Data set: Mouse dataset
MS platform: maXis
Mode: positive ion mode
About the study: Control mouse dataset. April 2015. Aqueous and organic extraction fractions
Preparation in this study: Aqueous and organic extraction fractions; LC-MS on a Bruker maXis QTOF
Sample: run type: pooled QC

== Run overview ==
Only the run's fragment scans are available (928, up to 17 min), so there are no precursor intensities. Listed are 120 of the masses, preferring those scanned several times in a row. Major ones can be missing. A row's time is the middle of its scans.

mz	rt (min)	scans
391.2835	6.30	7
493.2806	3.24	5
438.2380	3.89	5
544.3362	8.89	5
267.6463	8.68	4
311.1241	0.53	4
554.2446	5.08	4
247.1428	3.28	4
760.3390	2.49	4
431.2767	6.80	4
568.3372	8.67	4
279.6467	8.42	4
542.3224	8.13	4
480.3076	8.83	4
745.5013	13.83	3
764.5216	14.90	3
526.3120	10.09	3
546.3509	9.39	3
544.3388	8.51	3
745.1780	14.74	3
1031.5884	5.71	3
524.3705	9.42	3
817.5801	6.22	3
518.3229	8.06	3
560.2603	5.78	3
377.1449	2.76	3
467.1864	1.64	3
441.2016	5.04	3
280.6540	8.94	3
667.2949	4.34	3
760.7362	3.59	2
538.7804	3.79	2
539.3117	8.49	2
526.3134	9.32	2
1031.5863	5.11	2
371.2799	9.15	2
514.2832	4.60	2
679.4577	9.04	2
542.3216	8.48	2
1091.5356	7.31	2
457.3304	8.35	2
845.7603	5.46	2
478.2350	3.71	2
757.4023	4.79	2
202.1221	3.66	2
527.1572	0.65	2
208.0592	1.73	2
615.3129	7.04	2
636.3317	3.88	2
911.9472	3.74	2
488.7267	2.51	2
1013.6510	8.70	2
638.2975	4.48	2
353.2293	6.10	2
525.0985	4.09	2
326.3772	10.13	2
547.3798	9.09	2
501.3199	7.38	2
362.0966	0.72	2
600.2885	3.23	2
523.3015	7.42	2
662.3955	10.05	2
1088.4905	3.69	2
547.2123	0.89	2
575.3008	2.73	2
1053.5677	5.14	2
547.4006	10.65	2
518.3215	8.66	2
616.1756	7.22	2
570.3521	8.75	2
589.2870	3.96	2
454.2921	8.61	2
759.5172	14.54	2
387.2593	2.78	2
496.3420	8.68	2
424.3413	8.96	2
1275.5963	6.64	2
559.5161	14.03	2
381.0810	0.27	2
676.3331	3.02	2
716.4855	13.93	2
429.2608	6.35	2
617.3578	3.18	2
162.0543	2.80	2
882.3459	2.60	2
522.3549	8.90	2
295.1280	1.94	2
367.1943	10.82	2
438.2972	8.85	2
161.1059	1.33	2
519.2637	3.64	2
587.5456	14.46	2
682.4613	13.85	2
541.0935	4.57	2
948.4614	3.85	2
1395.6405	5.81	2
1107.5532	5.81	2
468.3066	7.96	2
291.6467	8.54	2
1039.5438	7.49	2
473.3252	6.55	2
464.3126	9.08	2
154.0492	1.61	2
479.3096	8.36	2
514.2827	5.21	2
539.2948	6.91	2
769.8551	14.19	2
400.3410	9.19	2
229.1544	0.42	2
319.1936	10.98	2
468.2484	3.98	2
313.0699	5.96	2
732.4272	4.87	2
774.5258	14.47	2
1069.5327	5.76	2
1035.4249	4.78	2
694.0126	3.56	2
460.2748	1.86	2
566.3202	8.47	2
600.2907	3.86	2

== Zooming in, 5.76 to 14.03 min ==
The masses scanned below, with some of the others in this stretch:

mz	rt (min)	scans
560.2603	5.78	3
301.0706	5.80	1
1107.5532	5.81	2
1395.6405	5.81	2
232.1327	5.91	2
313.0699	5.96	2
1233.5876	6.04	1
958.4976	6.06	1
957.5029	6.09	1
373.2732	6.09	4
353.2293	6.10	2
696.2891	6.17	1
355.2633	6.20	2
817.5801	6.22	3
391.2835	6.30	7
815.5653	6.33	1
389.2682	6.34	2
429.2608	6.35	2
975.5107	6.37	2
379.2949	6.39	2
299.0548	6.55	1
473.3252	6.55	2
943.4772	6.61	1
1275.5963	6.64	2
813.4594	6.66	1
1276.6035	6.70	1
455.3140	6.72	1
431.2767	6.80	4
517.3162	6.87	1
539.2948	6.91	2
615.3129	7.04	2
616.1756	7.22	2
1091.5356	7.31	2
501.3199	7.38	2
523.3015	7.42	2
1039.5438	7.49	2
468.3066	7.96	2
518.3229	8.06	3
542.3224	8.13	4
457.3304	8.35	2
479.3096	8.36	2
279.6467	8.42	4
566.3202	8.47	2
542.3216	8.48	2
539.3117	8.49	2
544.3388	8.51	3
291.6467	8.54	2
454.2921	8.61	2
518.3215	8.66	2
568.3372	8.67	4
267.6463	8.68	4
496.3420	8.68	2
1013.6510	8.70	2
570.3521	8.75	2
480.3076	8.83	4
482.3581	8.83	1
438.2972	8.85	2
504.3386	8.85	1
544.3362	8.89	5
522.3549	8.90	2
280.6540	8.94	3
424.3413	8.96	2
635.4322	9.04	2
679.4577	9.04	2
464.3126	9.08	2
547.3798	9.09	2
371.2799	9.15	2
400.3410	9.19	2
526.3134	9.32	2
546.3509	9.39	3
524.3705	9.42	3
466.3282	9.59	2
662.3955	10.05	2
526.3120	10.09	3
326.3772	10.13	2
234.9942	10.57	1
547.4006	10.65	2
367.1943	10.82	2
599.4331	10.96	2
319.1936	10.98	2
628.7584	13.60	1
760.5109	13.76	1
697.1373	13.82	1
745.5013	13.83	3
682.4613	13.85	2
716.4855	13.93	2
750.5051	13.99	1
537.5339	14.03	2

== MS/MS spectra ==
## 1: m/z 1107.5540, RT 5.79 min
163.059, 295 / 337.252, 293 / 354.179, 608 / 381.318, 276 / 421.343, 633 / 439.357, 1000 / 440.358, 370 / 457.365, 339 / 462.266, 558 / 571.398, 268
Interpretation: [M+H]+ of C53H86O24; probably Soyasaponin A2, CC1(C)CC2C3=CCC4C5(C)CCC(OC6OC(C(=O)O)C(O)C(O)C6OC6OC(CO)C(O)C(O)C6O)C(C)(CO)C5CCC4(C)C3(C)CCC2(C)C(OC2OCC(O)C(OC3OC(CO)C(O)C(O)C3O)C2O)C1O or a near isomer.

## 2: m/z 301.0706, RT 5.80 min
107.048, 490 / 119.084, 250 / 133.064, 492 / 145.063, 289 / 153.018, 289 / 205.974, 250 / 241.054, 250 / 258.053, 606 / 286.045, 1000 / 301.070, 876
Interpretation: Composition C16H13O6+; not identified further.

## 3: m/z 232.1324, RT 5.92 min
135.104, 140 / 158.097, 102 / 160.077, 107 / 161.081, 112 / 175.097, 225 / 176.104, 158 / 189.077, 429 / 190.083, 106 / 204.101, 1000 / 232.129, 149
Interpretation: Best ion formula, uncertain: C14H18NO2+. The call may need more than this one scan.
Possible structures for C14H17NO2 [M+H]+ (probability): 6-ethoxy-2,2,4-trimethylquinolin-8-one, CCOC1=CC(=O)C2=NC(C)(C)C=C(C)C2=C1 12%; something else 88%
Peaks: 204.101: C12H14NO2+ (C2H4 lost); 189.077: C11H11NO2+•; 158.097: C11H12N+ (C3H6O2 lost); 135.104: C9H13N+•

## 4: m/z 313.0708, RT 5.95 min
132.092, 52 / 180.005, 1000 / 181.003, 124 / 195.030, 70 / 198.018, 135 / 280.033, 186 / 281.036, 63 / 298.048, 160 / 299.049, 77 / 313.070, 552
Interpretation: Best ion formula, uncertain: C17H13O6+.
Possible structures for C17H12O6 [M+H]+ (probability): Betavulgarin, COc1c2c(cc3occ(-c4ccccc4O)c(=O)c13)OCO2 27%; COc1c2c(cc3c(=O)c(-c4ccc(O)cc4)coc13)OCO2 10%; Irisone A, COc1ccccc1-c1coc2cc3c(c(O)c2c1=O)OCO3 6%; something else 57%

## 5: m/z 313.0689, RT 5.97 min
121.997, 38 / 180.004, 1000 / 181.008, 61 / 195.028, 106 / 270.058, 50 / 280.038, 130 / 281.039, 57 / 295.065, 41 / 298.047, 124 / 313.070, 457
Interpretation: Composition C17H13O6+; not identified further. A better scan would help confirm this.
Possible structures for C17H12O6 [M+H]+ (probability): Betavulgarin, COc1c2c(cc3occ(-c4ccccc4O)c(=O)c13)OCO2 24%; Irisone A, COc1ccccc1-c1coc2cc3c(c(O)c2c1=O)OCO3 9%; COc1c2c(cc3c(=O)c(-c4ccc(O)cc4)coc13)OCO2 5%; Irisolone, COc1c2c(cc3occ(-c4ccc(O)cc4)c(=O)c13)OCO2 3%; something else 59%
Peaks: 313.070: C17H13O6+ (precursor); 298.047: C16H10O6+•; 195.028: C9H7O5+ (C8H6O lost)

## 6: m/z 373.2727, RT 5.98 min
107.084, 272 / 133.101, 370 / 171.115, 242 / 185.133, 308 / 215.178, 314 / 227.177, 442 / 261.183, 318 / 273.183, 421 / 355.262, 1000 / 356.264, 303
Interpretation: Composition C24H37O3+; not identified further.

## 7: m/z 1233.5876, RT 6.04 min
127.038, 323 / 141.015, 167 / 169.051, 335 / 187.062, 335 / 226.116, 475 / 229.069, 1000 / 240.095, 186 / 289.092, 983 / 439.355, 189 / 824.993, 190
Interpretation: C59H93O27+; most likely C59H92O27 as [M+H]+. No structure assigned. A better scan would help confirm this.
Possible structures for C59H92O27 [M+H]+ (probability): CC(=O)OCC1OC(OC2C(O)COC(OC3C(O)C(C)(C)CC4C5=CCC6C7(C)CCC(OC8OC(C(=O)O)C(O)C(O)C8OC8OC(CO)C(O)C(O)C8O)C(C)(CO)C7CCC6(C)C5(C)CCC43C)C2O)C(O)C(OC(C)=O)C1OC(C)=O (in silico) 9%; CC(=O)OCC1OC(OC2C(O)COC(OC3C(O)C(C)(C)CC4C5=CCC6C7(C)CCC(OC8OC(C(=O)O)C(O)C(O)C8OC8OC(CO)C(O)C(O)C8O)C(C)(CO)C7CCC6(C)C5(C)CCC43C)C2O)C(OC(C)=O)C(OC(C)=O)C1O (in silico) 4%; something else 87%
Peaks: 439.355: C30H47O2+; 289.092: C12H17O8+; 229.069: C10H13O6+; 127.038: C6H7O3+

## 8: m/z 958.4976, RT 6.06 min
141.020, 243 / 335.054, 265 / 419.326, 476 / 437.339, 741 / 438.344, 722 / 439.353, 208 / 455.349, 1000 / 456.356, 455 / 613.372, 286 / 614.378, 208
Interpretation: Best ion formula, uncertain: C47H76NO19+.

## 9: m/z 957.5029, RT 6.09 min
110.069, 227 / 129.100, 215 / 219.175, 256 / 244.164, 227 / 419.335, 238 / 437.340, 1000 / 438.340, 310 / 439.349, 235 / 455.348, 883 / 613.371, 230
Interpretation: Best ion formula, uncertain: C48H77O19+. A better scan would help confirm this. Some main peaks are unassigned, so the spectrum may be mixed.

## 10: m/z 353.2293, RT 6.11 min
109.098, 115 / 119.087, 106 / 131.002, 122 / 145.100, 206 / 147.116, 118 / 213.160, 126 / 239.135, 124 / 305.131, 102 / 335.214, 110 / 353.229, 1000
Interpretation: Best ion formula, uncertain: C20H33O5+. The call may need more than this one scan.

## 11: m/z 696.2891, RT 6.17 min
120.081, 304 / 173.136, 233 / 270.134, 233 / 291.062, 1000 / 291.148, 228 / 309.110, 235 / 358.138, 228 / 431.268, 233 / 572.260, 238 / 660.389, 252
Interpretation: By mass alone: 120.081 C8H10N+. Commonly read as 120.081 (phenylalanine immonium), though other structures fit.

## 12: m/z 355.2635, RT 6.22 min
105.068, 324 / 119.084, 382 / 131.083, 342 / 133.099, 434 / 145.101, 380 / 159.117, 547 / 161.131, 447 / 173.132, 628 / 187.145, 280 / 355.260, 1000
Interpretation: Composition C24H35O2+; not identified further. May be an in-source fragment.

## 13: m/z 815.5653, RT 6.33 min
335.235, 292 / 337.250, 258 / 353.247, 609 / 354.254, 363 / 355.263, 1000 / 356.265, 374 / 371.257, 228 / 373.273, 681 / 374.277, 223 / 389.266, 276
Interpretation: Unassigned.

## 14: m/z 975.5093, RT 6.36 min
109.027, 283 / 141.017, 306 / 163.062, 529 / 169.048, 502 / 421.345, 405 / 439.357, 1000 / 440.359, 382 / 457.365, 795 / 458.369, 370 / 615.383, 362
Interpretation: Unknown.

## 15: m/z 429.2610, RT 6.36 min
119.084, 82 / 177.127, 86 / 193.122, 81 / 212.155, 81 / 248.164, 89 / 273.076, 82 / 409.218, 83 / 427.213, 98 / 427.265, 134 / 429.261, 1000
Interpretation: Composition C24H38NaO5+; not identified further. A better scan would help confirm this.

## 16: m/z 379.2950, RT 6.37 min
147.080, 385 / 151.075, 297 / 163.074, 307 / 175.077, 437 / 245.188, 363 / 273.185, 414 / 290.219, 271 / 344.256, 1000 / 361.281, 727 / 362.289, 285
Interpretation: Best ion formula, uncertain: C22H39N2O3+.
Peaks: 362.289: C22H38N2O2+•; 361.281: C22H37N2O2+ (H2O lost); 344.256: C22H34NO2+ (H2O + NH3 lost); 245.188: C17H25O+ (C5H14N2O2 lost); 163.074: C10H11O2+; 151.075: C9H11O2+; 147.080: C10H11O+

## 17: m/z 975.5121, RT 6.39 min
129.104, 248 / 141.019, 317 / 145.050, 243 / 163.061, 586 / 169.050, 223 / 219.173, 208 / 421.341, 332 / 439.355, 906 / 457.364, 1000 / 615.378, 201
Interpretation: By mass alone: 141.019 C6H5O4+.

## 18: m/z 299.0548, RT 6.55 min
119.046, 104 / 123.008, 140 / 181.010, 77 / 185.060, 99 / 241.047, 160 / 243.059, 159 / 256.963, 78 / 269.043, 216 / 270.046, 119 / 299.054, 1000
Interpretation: Best ion formula, uncertain: C16H11O6+.

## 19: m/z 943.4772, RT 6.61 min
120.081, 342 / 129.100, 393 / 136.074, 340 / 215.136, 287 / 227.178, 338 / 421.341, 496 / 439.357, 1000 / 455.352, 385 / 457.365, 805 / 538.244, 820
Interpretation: Unknown.

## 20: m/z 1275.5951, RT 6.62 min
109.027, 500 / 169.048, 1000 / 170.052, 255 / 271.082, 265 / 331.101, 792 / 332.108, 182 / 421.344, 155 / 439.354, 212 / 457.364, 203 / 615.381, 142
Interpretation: [M+H]+ of C61H94O28; probably Soyasaponin Af, CC(=O)OCC1OC(OC2C(O)COC(OC3C(O)C(C)(C)CC4C5=CCC6C7(C)CCC(OC8OC(C(=O)O)C(O)C(O)C8OC8OC(CO)C(O)C(O)C8O)C(C)(CO)C7CCC6(C)C5(C)CCC43C)C2O)C(OC(C)=O)C(OC(C)=O)C1OC(C)=O or a near isomer.
Peaks: 457.364: C30H49O3+; 439.354: C30H47O2+; 421.344: C30H45O+; 332.108: C14H20O9+•; 331.101: C14H19O9+; 169.048: C8H9O4+

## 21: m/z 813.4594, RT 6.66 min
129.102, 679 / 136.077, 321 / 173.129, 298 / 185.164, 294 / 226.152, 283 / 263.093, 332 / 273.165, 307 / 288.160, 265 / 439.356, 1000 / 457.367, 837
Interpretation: Unknown.

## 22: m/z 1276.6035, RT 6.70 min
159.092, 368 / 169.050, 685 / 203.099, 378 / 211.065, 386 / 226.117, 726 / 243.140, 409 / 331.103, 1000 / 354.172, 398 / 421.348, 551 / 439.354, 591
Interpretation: Best ion formula, uncertain: C61H95O28+. What was isolated is the M+1 isotope of that ion.

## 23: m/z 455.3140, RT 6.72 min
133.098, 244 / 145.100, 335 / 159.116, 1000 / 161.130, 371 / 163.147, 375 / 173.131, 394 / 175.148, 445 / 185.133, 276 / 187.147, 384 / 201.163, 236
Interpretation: Composition C29H43O4+; not identified further.

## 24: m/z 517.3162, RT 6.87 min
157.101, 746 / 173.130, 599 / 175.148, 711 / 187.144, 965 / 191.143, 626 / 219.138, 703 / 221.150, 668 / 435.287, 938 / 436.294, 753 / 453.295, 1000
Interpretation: Best ion formula, uncertain: C30H45O7+. Some main peaks are unassigned, so the spectrum may be mixed.

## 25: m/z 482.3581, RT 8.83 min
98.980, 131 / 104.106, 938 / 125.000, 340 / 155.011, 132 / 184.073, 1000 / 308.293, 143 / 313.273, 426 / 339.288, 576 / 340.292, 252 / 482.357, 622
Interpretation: A weak lead: LPC O-16:0, C24H52NO6P, [M+H]+.
Peaks: 482.357: C24H53NO6P+ (precursor); 339.288: C21H39O3+; 313.273: C19H37O3+; 184.073: C5H15NO4P+; 155.011: C3H8O5P+; 125.000: C2H6O4P+; 104.106: C5H14NO+

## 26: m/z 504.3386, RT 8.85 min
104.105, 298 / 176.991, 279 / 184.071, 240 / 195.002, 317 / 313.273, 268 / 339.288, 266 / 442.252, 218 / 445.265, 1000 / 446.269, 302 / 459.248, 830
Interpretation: Comes out with scan 25, and the two masses fit one molecule, C24H52NO6P, as [M+H]+ there and [M+Na]+ here. So this ion is probably C24H52NNaO6P+.

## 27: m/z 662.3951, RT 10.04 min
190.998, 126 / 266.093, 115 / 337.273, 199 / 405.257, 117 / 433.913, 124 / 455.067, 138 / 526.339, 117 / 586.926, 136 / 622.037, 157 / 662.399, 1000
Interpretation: Best ion formula, uncertain: C33H57N3NaO9+. A better scan would help confirm this. Some main peaks are unassigned, so the spectrum may be mixed.

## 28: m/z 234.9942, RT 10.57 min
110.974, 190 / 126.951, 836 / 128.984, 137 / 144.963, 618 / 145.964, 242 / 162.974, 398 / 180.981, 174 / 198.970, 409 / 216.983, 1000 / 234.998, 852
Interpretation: Likely inorganic or metal-containing ion.

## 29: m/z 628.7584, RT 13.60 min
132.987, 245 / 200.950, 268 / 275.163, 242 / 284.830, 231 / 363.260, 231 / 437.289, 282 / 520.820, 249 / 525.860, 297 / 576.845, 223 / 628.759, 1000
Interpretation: Likely inorganic or metal-containing ion.

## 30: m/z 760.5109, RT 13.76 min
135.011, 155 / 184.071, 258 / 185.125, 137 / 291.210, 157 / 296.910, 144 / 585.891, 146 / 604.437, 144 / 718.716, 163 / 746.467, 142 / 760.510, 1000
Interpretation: Probably PS 34:2, C40H74NO10P, as [M+H]+.

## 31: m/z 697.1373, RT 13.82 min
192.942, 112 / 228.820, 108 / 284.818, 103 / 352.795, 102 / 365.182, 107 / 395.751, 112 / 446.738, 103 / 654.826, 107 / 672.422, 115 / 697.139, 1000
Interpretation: Likely inorganic or metal-containing ion.

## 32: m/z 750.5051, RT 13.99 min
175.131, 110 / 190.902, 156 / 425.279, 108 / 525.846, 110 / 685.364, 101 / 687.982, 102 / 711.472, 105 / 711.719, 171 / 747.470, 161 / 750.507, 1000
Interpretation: Best ion formula, uncertain: C42H73NO8P+. A better scan would help confirm this.

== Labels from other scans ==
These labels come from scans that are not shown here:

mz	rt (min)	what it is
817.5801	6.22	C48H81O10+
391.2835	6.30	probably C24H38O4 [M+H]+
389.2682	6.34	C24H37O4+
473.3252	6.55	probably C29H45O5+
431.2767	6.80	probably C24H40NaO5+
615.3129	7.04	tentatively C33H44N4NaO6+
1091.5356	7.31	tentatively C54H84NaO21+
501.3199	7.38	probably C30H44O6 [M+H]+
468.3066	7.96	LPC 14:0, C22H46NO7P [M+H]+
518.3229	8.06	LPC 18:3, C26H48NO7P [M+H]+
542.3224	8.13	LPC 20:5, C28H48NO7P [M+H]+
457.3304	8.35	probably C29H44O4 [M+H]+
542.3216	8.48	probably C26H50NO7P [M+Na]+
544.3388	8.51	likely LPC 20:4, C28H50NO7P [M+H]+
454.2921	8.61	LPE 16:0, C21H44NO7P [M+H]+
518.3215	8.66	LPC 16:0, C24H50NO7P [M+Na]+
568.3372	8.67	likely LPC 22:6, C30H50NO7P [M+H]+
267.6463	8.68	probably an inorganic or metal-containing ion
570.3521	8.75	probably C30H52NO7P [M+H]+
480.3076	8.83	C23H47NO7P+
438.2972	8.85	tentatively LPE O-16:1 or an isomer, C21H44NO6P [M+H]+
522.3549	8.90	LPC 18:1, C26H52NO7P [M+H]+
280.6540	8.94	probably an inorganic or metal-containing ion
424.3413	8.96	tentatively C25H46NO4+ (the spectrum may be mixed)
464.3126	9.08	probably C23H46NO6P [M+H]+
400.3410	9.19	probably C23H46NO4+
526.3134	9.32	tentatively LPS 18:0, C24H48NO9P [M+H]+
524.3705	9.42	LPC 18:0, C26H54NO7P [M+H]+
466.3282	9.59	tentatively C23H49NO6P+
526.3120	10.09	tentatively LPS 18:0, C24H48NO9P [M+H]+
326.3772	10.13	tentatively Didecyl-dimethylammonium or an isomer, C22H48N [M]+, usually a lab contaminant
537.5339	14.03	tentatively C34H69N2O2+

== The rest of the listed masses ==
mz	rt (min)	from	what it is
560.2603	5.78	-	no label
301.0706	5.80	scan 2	probably C16H13O6+
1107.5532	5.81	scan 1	likely Soyasaponin A2 or an isomer, C53H86O24 [M+H]+
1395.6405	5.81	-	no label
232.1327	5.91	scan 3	tentatively C14H18NO2+
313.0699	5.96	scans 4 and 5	tentatively C17H13O6+
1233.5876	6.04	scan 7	probably C59H92O27 [M+H]+
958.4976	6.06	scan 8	tentatively C47H76NO19+
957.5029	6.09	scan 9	tentatively C48H77O19+ (the spectrum may be mixed)
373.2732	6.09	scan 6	probably C24H37O3+
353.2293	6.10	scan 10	tentatively C20H33O5+
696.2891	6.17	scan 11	no label
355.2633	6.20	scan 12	probably C24H35O2+
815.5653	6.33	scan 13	no label
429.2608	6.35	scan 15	probably C24H38NaO5+
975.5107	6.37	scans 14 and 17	no label
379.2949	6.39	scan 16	tentatively C22H39N2O3+
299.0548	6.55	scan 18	tentatively C16H11O6+
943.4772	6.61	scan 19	no label
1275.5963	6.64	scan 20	likely Soyasaponin Af or an isomer, C61H94O28 [M+H]+
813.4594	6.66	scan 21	no label
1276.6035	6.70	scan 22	perhaps an isotope peak of C61H95O28+
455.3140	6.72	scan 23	probably C29H43O4+
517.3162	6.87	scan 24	tentatively C30H45O7+ (the spectrum may be mixed)
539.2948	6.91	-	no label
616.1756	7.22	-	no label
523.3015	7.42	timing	probably [M+Na]+ of the molecule that gives 501.3199 (C30H44O6)
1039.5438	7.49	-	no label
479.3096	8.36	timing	probably [M+Na]+ of the molecule that gives 457.3304 (C29H44O4)
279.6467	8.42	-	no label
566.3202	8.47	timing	probably [M+Na]+ of the molecule that gives 544.3388 (likely LPC 20:4)
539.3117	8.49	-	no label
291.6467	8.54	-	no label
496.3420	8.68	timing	probably [M+H]+ of the molecule that gives 518.3215 (LPC 16:0)
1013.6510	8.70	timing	probably [2M+Na]+ of the molecule that gives 518.3215 (LPC 16:0)
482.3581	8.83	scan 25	tentatively LPC O-16:0, C24H52NO6P [M+H]+
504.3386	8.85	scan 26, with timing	probably [M+Na]+ of the molecule that gives 482.3581 (tentatively LPC O-16:0)
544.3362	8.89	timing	probably [M+Na]+ of the molecule that gives 522.3549 (LPC 18:1)
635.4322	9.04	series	probably an ethoxylated polymer, one of a series 44.026 Da apart in neutral mass
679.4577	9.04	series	probably an ethoxylated polymer, one of a series 44.026 Da apart in neutral mass
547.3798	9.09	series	probably an ethoxylated polymer, one of a series 44.026 Da apart in neutral mass
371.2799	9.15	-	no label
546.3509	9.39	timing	probably [M+Na]+ of the molecule that gives 524.3705 (LPC 18:0)
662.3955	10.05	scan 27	tentatively C33H57N3NaO9+ (the spectrum may be mixed)
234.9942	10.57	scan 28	probably an inorganic or metal-containing ion
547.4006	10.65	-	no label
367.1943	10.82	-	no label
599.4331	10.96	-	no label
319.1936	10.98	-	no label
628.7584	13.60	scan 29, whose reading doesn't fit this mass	no label
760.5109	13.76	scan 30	likely PS 34:2, C40H74NO10P [M+H]+
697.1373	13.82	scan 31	probably an inorganic or metal-containing ion
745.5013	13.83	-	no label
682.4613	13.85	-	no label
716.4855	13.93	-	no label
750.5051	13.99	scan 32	tentatively C42H73NO8P+, in a PEG-type series, so probably a contaminant

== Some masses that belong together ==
- At 7.38 min, 2 masses probably come from one molecule, C30H44O6: 501.3199 [M+H]+ and 523.3015 [M+Na]+.
- At 8.35 min, 2 masses probably come from one molecule, C29H44O4: 457.3304 [M+H]+ and 479.3096 [M+Na]+.
- At 8.51 min, 2 masses probably come from one molecule, likely LPC 20:4 (C28H50NO7P): 544.3388 [M+H]+ and 566.3202 [M+Na]+.
- At 8.66 min, 3 masses probably come from one molecule, LPC 16:0 (C24H50NO7P): 518.3215 [M+Na]+, 496.3420 [M+H]+ and 1013.6510 [2M+Na]+.
- At 8.83 min, 2 masses probably come from one molecule, tentatively LPC O-16:0 (C24H52NO6P): 482.3581 [M+H]+ and 504.3386 [M+Na]+.
- At 8.90 min, 2 masses probably come from one molecule, LPC 18:1 (C26H52NO7P): 522.3549 [M+H]+ and 544.3362 [M+Na]+.
- At 9.42 min, 2 masses probably come from one molecule, LPC 18:0 (C26H54NO7P): 524.3705 [M+H]+ and 546.3509 [M+Na]+.